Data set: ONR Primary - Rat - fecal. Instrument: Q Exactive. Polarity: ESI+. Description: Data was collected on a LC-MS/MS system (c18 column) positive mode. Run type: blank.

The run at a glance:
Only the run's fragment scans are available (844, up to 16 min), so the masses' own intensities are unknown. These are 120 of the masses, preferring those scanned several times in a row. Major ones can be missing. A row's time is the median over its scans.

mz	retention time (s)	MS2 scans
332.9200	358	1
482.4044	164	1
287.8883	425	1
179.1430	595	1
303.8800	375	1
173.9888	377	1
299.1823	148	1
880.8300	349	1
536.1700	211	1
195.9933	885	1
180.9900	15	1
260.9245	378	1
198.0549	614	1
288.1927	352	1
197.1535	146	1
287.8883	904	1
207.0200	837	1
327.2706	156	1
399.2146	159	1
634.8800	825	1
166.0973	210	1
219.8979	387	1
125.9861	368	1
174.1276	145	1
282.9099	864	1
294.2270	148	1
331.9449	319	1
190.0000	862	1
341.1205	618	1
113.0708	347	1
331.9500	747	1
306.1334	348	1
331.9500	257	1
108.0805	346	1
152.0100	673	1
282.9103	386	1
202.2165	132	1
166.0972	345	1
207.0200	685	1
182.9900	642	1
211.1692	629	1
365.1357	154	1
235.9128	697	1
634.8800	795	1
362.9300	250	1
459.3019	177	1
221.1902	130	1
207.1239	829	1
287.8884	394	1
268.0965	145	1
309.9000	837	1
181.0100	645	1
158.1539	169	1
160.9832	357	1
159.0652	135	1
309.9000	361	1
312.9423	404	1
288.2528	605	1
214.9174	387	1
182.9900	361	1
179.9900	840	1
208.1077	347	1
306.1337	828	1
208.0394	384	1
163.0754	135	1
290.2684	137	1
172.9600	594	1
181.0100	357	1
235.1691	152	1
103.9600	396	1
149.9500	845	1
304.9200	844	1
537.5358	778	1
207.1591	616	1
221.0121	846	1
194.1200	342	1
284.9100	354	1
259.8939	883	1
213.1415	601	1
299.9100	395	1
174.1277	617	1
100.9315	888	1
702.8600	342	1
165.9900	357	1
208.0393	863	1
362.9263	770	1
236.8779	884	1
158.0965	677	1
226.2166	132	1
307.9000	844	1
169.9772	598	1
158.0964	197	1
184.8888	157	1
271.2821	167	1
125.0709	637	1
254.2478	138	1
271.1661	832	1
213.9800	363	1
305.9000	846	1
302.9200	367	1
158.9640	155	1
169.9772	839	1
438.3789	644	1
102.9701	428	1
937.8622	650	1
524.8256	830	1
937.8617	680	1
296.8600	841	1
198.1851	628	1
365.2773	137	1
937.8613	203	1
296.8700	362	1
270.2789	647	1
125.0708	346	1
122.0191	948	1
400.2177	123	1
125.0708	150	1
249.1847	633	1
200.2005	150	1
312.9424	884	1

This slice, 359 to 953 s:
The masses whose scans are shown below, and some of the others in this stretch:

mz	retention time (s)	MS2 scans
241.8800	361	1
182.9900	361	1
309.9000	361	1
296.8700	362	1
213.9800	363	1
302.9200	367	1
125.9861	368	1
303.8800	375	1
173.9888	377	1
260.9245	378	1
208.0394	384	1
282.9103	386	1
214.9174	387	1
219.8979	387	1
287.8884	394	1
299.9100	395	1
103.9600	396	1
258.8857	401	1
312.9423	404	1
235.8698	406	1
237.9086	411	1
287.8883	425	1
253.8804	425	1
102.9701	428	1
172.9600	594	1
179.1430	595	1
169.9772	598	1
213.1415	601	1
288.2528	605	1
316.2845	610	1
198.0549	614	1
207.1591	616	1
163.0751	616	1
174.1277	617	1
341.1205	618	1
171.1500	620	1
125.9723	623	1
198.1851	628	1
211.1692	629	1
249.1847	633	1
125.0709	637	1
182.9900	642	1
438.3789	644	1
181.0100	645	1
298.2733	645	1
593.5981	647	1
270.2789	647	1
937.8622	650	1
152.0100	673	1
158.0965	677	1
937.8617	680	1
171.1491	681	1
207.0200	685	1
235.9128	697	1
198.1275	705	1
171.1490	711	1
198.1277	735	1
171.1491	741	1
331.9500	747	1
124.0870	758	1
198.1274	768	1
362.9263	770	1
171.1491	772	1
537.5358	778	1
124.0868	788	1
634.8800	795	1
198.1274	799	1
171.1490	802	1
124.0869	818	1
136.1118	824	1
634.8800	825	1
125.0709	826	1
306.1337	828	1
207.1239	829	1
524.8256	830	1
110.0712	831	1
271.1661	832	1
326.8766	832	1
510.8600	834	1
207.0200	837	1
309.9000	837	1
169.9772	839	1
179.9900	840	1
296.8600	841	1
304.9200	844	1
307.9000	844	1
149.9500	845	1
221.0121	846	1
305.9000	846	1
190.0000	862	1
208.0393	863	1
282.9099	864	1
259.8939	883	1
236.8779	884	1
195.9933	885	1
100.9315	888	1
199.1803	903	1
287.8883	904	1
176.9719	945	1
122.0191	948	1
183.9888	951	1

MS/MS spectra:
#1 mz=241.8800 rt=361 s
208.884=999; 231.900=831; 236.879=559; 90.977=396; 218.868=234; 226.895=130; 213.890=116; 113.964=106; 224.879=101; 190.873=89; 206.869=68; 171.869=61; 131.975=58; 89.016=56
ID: Likely inorganic or metal-containing ion. Estimated probability 0.80.

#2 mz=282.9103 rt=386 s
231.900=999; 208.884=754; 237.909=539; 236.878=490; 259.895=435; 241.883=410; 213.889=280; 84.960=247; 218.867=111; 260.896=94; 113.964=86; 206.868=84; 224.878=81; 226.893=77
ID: Likely inorganic or metal-containing ion. Estimated probability 0.80.

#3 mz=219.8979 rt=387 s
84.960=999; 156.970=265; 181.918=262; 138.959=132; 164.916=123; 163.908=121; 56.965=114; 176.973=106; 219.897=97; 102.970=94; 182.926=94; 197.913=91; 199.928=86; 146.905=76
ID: Likely inorganic or metal-containing ion. Estimated probability 0.80.

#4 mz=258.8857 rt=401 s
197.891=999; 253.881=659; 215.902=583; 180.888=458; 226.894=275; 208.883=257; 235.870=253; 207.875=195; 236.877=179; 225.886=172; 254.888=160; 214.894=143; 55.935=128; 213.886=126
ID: Likely inorganic or metal-containing ion. Estimated probability 0.80.

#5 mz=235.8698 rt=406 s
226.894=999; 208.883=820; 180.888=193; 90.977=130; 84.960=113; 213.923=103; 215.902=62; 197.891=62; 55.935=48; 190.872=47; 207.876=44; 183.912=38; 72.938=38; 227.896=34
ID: Likely inorganic or metal-containing ion. Estimated probability 0.80.

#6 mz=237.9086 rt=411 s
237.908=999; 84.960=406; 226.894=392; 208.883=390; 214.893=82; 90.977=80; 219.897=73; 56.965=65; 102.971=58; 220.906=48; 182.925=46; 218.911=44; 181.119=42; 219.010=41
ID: Likely inorganic or metal-containing ion. Estimated probability 0.80.

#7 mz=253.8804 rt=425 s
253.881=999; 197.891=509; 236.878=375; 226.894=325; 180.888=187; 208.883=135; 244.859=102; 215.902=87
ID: Likely inorganic or metal-containing ion. Estimated probability 0.80.

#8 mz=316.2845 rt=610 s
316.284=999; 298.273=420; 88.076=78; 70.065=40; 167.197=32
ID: Ion C18H38NO3+, likely [M+H]+ of C18H37NO3; structure open. Estimated probability 0.91.
Annotated peaks: m/z 70.065 C4H8N+; m/z 88.076 C4H10NO+; m/z 298.273 C18H36NO2+ (H2O lost); m/z 316.284 C18H38NO3+ (precursor)

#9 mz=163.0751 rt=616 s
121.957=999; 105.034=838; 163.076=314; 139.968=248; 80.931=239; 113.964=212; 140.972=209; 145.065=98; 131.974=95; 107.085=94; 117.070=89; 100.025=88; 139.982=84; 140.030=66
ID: Ion C10H11O2+, likely [M+H]+ of C10H10O2; structure open. Much of the strong signal is not assigned to this ion.

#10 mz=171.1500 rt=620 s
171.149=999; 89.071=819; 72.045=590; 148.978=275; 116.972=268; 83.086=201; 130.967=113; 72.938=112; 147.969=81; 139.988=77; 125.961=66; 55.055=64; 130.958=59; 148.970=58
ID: Ion C9H19N2O+, likely [M+H]+ of C9H18N2O; structure open. Estimated probability 0.97.
Possible structures for C9H18N2O [M+H]+ (probability): 3-Cyclohexyl-1,1-dimethylurea, CN(C)C(=O)NC1CCCCC1 (0.29); none of these (0.71)
Annotated peaks: m/z 55.055 C4H7+ (C5H12N2O lost); m/z 72.045 C3H6NO+ (C6H13N lost); m/z 83.086 C6H11+ (C3H8N2O lost); m/z 89.071 C3H9N2O+ (C6H10 lost); m/z 171.149 C9H19N2O+ (precursor)

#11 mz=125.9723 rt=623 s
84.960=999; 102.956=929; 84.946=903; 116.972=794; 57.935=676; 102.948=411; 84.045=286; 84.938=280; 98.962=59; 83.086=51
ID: Likely inorganic or metal-containing ion. Estimated probability 0.80.

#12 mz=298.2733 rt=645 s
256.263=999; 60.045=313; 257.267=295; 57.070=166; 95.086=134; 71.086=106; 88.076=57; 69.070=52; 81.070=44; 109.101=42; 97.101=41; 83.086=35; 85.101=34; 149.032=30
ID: Best ion formula, uncertain: C18H36NO2+. Estimated probability 0.69.
Possible structures for C18H35NO2 [M+H]+ (probability): N-acetylhexadecanamide, CCCCCCCCCCCCCCCC(=O)NC(C)=O (0.17); none of these (0.83)
Annotated peaks: m/z 57.070 C4H9+; m/z 60.045 C2H6NO+; m/z 69.070 C5H9+; m/z 71.086 C5H11+; m/z 81.070 C6H9+; m/z 88.076 C4H10NO+; m/z 95.086 C7H11+; m/z 97.101 C7H13+; m/z 109.101 C8H13+ (C10H23NO2 lost); m/z 256.263 C16H34NO+ (C2H2O lost)

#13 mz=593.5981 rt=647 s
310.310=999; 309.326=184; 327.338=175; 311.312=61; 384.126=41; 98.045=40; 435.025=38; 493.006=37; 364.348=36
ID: Ion C38H77N2O2+, likely [M+H]+ of C38H76N2O2; structure open. Estimated probability 0.98. Likely class: Fatty Acyls.
Possible structures for C38H76N2O2 [M+H]+ (probability): CCCCCCCCCCCCCCCCCC(=O)NCCNC(=O)CCCCCCCCCCCCCCCCC (0.57); none of these (0.43)
Annotated peaks: m/z 309.326 C20H41N2+; m/z 310.310 C20H40NO+; m/z 327.338 C20H43N2O+

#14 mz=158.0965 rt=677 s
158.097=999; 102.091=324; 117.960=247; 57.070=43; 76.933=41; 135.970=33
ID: No formula scored well. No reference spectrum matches.

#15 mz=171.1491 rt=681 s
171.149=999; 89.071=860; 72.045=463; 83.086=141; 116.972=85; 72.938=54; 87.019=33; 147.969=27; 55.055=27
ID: Ion C9H19N2O+, likely [M+H]+ of C9H18N2O; structure open. Estimated probability 0.98.
Possible structures for C9H18N2O [M+H]+ (probability): 3-Cyclohexyl-1,1-dimethylurea, CN(C)C(=O)NC1CCCCC1 (0.29); none of these (0.71)
Annotated peaks: m/z 72.045 C3H6NO+ (C6H13N lost); m/z 83.086 C6H11+ (C3H8N2O lost); m/z 89.071 C3H9N2O+ (C6H10 lost); m/z 171.149 C9H19N2O+ (precursor)

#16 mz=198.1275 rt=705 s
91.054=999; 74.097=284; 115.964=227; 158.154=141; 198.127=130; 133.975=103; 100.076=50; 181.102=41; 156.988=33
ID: Ion formula C14H16N+; adduct and structure open. Estimated probability 1.00.
Annotated peaks: m/z 91.054 C7H7+ (C7H9N lost); m/z 181.102 C14H13+ (NH3 lost); m/z 198.127 C14H16N+ (precursor)

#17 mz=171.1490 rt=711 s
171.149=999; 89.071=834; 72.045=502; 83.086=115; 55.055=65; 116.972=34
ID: Ion C9H19N2O+, likely [M+H]+ of C9H18N2O; structure open. Estimated probability 0.90.
Possible structures for C9H18N2O [M+H]+ (probability): 3-Cyclohexyl-1,1-dimethylurea, CN(C)C(=O)NC1CCCCC1 (0.14); none of these (0.86)
Annotated peaks: m/z 55.055 C4H7+ (C5H12N2O lost); m/z 72.045 C3H6NO+ (C6H13N lost); m/z 83.086 C6H11+ (C3H8N2O lost); m/z 89.071 C3H9N2O+ (C6H10 lost); m/z 171.149 C9H19N2O+ (precursor)

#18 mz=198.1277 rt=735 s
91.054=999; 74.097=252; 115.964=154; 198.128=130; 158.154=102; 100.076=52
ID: Ion formula C14H16N+; adduct and structure open. Estimated probability 1.00.
Annotated peaks: m/z 91.054 C7H7+ (C7H9N lost); m/z 198.128 C14H16N+ (precursor)

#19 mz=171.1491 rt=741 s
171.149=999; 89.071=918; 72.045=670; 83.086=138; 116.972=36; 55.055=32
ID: Ion C9H19N2O+, likely [M+H]+ of C9H18N2O; structure open. Estimated probability 0.90.
Possible structures for C9H18N2O [M+H]+ (probability): 3-Cyclohexyl-1,1-dimethylurea, CN(C)C(=O)NC1CCCCC1 (0.14); none of these (0.86)
Annotated peaks: m/z 72.045 C3H6NO+ (C6H13N lost); m/z 83.086 C6H11+ (C3H8N2O lost); m/z 89.071 C3H9N2O+ (C6H10 lost); m/z 171.149 C9H19N2O+ (precursor)

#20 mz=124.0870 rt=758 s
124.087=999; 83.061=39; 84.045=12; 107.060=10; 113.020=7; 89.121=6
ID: Ion formula C6H10N3+; adduct and structure open. Estimated probability 1.00.
Annotated peaks: m/z 83.061 C4H7N2+ (C2H3N lost); m/z 107.060 C6H7N2+ (NH3 lost); m/z 124.087 C6H10N3+ (precursor)

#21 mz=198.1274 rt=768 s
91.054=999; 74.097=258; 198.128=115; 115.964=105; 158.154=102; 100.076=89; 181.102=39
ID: Ion formula C14H16N+; adduct and structure open. Estimated probability 1.00. Likely class: Benzene and substituted derivatives.
Annotated peaks: m/z 91.054 C7H7+ (C7H9N lost); m/z 198.128 C14H16N+ (precursor)

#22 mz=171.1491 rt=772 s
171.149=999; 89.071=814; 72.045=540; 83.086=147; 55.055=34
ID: Ion C9H19N2O+, likely [M+H]+ of C9H18N2O; structure open. Estimated probability 0.91.
Possible structures for C9H18N2O [M+H]+ (probability): 3-Cyclohexyl-1,1-dimethylurea, CN(C)C(=O)NC1CCCCC1 (0.14); none of these (0.86)
Annotated peaks: m/z 55.055 C4H7+ (C5H12N2O lost); m/z 72.045 C3H6NO+ (C6H13N lost); m/z 83.086 C6H11+ (C3H8N2O lost); m/z 89.071 C3H9N2O+ (C6H10 lost); m/z 171.149 C9H19N2O+ (precursor)

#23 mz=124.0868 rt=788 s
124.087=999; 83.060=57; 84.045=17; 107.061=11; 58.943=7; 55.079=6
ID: Ion formula C6H10N3+; adduct and structure open. Estimated probability 1.00.
Annotated peaks: m/z 83.060 C4H7N2+ (C2H3N lost); m/z 107.061 C6H7N2+ (NH3 lost); m/z 124.087 C6H10N3+ (precursor)

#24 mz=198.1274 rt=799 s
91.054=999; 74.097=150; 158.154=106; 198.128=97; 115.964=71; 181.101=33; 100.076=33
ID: Ion formula C14H16N+; adduct and structure open. Estimated probability 1.00.
Annotated peaks: m/z 91.054 C7H7+ (C7H9N lost); m/z 198.128 C14H16N+ (precursor)

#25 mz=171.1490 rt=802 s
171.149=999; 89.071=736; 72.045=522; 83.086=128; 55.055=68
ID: Ion C9H19N2O+, likely [M+H]+ of C9H18N2O; structure open. Estimated probability 0.91.
Possible structures for C9H18N2O [M+H]+ (probability): 3-Cyclohexyl-1,1-dimethylurea, CN(C)C(=O)NC1CCCCC1 (0.14); none of these (0.86)
Annotated peaks: m/z 55.055 C4H7+ (C5H12N2O lost); m/z 72.045 C3H6NO+ (C6H13N lost); m/z 83.086 C6H11+ (C3H8N2O lost); m/z 89.071 C3H9N2O+ (C6H10 lost); m/z 171.149 C9H19N2O+ (precursor)

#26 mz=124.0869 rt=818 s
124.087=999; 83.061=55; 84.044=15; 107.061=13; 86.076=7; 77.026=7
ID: Ion formula C6H10N3+; adduct and structure open. Estimated probability 1.00.
Annotated peaks: m/z 77.026 C5H3N+•; m/z 83.061 C4H7N2+ (C2H3N lost); m/z 107.061 C6H7N2+ (NH3 lost); m/z 124.087 C6H10N3+ (precursor)

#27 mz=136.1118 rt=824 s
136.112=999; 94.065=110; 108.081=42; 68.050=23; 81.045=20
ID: Ion formula C9H14N+; adduct and structure open. Estimated probability 1.00.
Annotated peaks: m/z 68.050 C4H6N+ (C5H8 lost); m/z 94.065 C6H8N+ (C3H6 lost); m/z 108.081 C7H10N+ (C2H4 lost); m/z 136.112 C9H14N+ (precursor)

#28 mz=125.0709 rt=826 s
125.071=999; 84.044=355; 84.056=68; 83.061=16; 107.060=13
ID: Ion formula C6H9N2O+; adduct and structure open. Estimated probability 1.00.
Annotated peaks: m/z 83.061 C4H7N2+ (C2H2O lost); m/z 84.044 C4H6NO+ (C2H3N lost); m/z 125.071 C6H9N2O+ (precursor)

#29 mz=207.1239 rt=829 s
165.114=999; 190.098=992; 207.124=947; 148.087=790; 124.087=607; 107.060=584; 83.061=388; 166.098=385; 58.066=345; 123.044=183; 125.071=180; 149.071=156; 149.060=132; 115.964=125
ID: Ion formula C10H15N4O+; adduct and structure open. Estimated probability 1.00.
Annotated peaks: m/z 58.066 C3H8N+ (C7H7N3O lost); m/z 83.061 C4H7N2+ (C6H8N2O lost); m/z 107.060 C6H7N2+ (C4H8N2O lost); m/z 124.087 C6H10N3+ (C4H5NO lost); m/z 125.071 C6H9N2O+ (C4H6N2 lost); m/z 148.087 C8H10N3+ (C2H5NO lost); m/z 149.071 C8H9N2O+ (C2H6N2 lost); m/z 165.114 C8H13N4+ (C2H2O lost); m/z 166.098 C8H12N3O+ (C2H3N lost); m/z 190.098 C10H12N3O+ (NH3 lost); m/z 207.124 C10H15N4O+ (precursor)

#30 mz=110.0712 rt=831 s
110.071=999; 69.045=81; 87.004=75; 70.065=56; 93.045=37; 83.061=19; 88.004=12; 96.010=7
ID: Ion formula C5H8N3+; adduct and structure open. Estimated probability 1.00.
Annotated peaks: m/z 69.045 C3H5N2+ (C2H3N lost); m/z 70.065 C4H8N+ (CN2 lost); m/z 83.061 C4H7N2+ (HCN lost); m/z 93.045 C5H5N2+ (NH3 lost); m/z 110.071 C5H8N3+ (precursor)

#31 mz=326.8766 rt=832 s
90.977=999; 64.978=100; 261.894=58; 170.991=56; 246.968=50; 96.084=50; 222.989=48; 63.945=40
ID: Likely inorganic or metal-containing ion. Estimated probability 0.65.

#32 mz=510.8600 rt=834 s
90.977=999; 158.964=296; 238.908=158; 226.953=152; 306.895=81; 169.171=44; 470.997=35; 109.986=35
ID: Likely inorganic or metal-containing ion. Estimated probability 0.80.

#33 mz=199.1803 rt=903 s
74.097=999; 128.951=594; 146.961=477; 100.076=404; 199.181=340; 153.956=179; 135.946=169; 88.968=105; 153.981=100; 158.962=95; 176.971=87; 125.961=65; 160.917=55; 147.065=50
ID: Best ion formula, uncertain: C11H23N2O+.

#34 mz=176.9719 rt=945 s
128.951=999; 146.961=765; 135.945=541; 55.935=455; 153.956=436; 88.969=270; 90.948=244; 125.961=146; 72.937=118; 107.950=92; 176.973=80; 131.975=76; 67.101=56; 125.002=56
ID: Likely inorganic or metal-containing ion. Estimated probability 0.80.

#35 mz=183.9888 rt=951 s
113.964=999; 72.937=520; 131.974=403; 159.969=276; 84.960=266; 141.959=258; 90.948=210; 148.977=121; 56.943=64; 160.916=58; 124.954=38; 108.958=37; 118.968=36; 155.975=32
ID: Likely inorganic or metal-containing ion. Estimated probability 0.80.

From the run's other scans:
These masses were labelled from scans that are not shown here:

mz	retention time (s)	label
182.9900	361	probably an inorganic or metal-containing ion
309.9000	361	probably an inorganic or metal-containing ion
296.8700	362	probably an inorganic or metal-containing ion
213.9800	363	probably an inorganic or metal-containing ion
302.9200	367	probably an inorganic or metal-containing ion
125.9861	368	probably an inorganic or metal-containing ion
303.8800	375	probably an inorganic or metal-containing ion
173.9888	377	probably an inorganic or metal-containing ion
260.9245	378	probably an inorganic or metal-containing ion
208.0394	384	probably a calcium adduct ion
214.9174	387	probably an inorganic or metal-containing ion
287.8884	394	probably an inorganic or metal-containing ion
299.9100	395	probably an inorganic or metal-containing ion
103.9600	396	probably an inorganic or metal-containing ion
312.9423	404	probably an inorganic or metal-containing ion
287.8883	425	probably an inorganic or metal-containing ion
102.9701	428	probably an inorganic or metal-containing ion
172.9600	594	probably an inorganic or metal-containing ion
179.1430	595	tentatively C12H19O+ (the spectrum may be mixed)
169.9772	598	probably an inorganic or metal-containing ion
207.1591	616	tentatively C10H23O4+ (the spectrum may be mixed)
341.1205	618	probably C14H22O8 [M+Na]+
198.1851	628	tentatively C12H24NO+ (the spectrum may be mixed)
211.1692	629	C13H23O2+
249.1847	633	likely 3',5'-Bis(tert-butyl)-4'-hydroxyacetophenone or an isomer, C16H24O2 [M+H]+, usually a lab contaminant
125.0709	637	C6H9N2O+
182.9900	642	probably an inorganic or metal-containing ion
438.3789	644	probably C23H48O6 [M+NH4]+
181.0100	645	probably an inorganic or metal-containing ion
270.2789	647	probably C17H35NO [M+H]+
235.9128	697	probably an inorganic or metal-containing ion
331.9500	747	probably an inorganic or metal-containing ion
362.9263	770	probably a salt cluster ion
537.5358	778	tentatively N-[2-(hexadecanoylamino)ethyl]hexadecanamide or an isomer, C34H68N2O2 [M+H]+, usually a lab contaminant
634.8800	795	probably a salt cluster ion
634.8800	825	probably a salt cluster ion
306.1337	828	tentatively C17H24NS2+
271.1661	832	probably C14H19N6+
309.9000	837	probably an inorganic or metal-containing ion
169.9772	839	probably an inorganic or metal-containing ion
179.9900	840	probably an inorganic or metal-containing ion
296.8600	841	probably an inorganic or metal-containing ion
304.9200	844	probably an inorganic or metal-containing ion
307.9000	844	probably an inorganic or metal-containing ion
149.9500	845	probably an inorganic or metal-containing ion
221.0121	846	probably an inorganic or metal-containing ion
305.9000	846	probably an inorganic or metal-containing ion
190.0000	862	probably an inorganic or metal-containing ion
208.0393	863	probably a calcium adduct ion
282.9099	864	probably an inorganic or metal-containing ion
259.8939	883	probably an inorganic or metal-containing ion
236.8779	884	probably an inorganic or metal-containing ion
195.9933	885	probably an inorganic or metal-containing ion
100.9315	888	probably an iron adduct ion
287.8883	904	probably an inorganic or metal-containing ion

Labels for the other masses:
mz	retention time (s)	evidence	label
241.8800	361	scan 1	probably an inorganic or metal-containing ion
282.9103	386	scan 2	probably an inorganic or metal-containing ion
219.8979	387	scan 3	probably an inorganic or metal-containing ion
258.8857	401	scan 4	probably an inorganic or metal-containing ion
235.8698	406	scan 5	probably an inorganic or metal-containing ion
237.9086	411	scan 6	probably an inorganic or metal-containing ion
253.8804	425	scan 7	probably an inorganic or metal-containing ion
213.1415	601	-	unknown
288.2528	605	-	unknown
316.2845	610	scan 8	probably C18H37NO3 [M+H]+
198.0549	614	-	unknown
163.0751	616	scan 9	probably C10H10O2 [M+H]+ (the spectrum may be mixed)
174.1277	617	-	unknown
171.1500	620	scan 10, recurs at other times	probably C9H18N2O [M+H]+ (perhaps background, or a peak's tail)
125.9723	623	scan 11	probably an inorganic or metal-containing ion
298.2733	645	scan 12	tentatively C18H36NO2+
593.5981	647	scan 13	probably C38H76N2O2 [M+H]+
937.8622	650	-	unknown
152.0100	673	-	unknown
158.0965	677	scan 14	unknown
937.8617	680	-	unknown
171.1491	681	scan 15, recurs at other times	probably C9H18N2O [M+H]+ (perhaps background, or a peak's tail)
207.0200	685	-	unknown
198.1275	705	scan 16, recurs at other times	C14H16N+ (perhaps background, or a peak's tail)
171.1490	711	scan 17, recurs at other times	probably C9H18N2O [M+H]+ (perhaps background, or a peak's tail)
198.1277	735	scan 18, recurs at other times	C14H16N+ (perhaps background, or a peak's tail)
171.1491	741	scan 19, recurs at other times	probably C9H18N2O [M+H]+ (perhaps background, or a peak's tail)
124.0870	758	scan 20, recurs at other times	C6H10N3+ (perhaps background, or a peak's tail)
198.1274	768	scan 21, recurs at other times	C14H16N+ (perhaps background, or a peak's tail)
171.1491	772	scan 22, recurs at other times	probably C9H18N2O [M+H]+ (perhaps background, or a peak's tail)
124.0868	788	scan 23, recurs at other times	C6H10N3+ (perhaps background, or a peak's tail)
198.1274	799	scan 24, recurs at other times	C14H16N+ (perhaps background, or a peak's tail)
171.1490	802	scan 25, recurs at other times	probably C9H18N2O [M+H]+ (perhaps background, or a peak's tail)
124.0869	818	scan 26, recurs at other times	C6H10N3+ (perhaps background, or a peak's tail)
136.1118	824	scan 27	C9H14N+
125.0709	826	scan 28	C6H9N2O+
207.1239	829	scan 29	C10H15N4O+
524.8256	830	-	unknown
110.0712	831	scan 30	C5H8N3+
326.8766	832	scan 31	probably an inorganic or metal-containing ion
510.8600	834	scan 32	probably an inorganic or metal-containing ion
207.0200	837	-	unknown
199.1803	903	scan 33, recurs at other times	tentatively C11H23N2O+ (perhaps background, or a peak's tail)
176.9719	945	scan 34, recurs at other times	probably an inorganic or metal-containing ion (perhaps background, or a peak's tail)
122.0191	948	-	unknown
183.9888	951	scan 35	probably an inorganic or metal-containing ion